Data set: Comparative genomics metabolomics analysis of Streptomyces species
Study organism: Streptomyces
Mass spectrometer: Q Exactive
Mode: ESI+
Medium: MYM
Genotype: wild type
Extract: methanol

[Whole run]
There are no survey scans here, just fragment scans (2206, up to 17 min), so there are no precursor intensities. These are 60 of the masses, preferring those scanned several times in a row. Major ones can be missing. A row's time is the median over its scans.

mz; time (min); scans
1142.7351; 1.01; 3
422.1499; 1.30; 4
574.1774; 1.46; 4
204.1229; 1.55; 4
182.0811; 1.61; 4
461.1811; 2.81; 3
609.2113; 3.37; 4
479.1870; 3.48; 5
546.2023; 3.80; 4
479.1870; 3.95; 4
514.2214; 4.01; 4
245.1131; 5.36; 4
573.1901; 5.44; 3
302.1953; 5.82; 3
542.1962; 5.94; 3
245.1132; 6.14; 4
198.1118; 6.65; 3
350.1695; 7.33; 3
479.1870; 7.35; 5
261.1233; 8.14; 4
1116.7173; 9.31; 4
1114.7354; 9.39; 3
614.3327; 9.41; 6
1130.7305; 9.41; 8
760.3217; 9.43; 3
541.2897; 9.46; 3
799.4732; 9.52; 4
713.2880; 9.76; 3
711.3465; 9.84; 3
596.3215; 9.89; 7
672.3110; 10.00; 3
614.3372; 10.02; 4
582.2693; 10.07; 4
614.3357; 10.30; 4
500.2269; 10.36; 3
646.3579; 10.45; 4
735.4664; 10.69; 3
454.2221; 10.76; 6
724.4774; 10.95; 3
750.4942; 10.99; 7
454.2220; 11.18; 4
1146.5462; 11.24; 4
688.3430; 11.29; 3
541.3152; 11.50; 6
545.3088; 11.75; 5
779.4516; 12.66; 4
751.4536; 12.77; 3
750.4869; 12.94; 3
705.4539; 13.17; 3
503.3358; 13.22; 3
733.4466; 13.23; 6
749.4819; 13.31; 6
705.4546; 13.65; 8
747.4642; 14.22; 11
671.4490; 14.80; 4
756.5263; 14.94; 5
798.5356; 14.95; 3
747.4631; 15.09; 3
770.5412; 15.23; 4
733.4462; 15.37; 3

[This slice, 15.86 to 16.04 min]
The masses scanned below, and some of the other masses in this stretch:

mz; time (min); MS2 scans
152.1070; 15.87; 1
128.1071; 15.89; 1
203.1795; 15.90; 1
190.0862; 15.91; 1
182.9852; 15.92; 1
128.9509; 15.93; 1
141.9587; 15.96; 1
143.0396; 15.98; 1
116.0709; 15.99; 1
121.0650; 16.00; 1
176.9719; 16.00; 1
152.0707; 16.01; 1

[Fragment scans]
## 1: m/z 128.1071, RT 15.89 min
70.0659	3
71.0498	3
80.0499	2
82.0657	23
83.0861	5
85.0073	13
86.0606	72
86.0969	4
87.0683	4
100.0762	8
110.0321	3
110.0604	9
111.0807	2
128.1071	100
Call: The ion is C7H14NO+.
Peaks:
  128.1071 C7H14NO+ (precursor)
  100.0762 C5H10NO+ (loss of C2H4)
  86.0969 C5H12N+ (loss of C2H2O)
  86.0606 C4H8NO+ (loss of C3H6)
  83.0861 C6H11+ (loss of CH3NO)
  82.0657 C5H8N+ (loss of C2H6O)

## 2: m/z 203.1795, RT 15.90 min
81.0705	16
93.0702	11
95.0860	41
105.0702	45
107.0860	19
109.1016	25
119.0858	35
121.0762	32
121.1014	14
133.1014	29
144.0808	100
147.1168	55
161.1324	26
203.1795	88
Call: The ion is C15H23+.
Peaks:
  203.1795 C15H23+ (precursor)
  161.1324 C12H17+ (loss of C3H6)
  147.1168 C11H15+ (loss of C4H8)
  133.1014 C10H13+ (loss of C5H10)
  121.1014 C9H13+ (loss of C6H10)
  119.0858 C9H11+ (loss of C6H12)
  109.1016 C8H13+ (loss of C7H10)
  107.0860 C8H11+ (loss of C7H12)
  105.0702 C8H9+ (loss of C7H14)
  95.0860 C7H11+ (loss of C8H12)
  93.0702 C7H9+ (loss of C8H14)
  81.0705 C6H9+ (loss of C9H14)

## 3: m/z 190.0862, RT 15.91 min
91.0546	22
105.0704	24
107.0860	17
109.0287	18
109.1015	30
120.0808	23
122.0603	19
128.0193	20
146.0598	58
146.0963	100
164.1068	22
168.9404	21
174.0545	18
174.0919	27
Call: Likely formula C11H11NO2 ([M+H]+, ion C11H12NO2+).
Peaks:
  174.0545 C10H8NO2+ (loss of CH4)
  146.0963 C10H12N+ (loss of CO2)
  146.0598 C9H8NO+ (loss of C2H4O)
  122.0603 C7H8NO+ (loss of C4H4O)
  120.0808 C8H10N+ (loss of C3H2O2)
  109.0287 C6H5O2+ (loss of C5H7N)
  107.0860 C8H11+ (loss of C3HNO2)
  105.0704 C8H9+ (loss of C3H3NO2)
  91.0546 C7H7+ (loss of C4H5NO2)

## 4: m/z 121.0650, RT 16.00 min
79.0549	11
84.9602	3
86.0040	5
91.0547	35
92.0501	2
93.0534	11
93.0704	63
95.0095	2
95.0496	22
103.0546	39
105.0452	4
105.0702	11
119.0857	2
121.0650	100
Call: The ion is C8H9O+.
Peaks:
  121.0650 C8H9O+ (precursor)
  103.0546 C8H7+ (loss of H2O)
  95.0496 C6H7O+ (loss of C2H2)
  93.0704 C7H9+ (loss of CO)
  91.0547 C7H7+ (loss of CH2O)
  79.0549 C6H7+ (loss of C2H2O)

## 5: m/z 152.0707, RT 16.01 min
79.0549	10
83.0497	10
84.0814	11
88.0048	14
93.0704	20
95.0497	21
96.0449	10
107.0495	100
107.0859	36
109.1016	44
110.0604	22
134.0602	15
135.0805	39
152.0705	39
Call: The ion is C8H10NO2+.
Peaks:
  152.0705 C8H10NO2+ (precursor)
  134.0602 C8H8NO+ (loss of H2O)
  110.0604 C6H8NO+ (loss of C2H2O)
  107.0495 C7H7O+ (loss of CH3NO)
  96.0449 C5H6NO+ (loss of C3H4O)
  95.0497 C6H7O+ (loss of C2H3NO)
  93.0704 C7H9+ (loss of CHNO2)
  83.0497 C5H7O+ (loss of C3H3NO)
  79.0549 C6H7+ (loss of C2H3NO2)

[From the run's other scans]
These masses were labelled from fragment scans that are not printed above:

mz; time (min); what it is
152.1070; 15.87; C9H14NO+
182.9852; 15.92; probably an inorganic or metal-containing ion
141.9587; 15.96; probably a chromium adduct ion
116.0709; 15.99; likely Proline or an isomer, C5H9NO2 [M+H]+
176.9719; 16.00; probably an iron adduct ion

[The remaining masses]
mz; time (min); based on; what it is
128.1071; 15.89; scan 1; C7H14NO+
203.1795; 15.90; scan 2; C15H23+
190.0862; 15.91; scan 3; probably C11H11NO2 [M+H]+
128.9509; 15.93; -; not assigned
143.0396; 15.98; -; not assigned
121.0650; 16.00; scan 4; C8H9O+
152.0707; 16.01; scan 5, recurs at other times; C8H10NO2+ (perhaps background, or a peak's tail)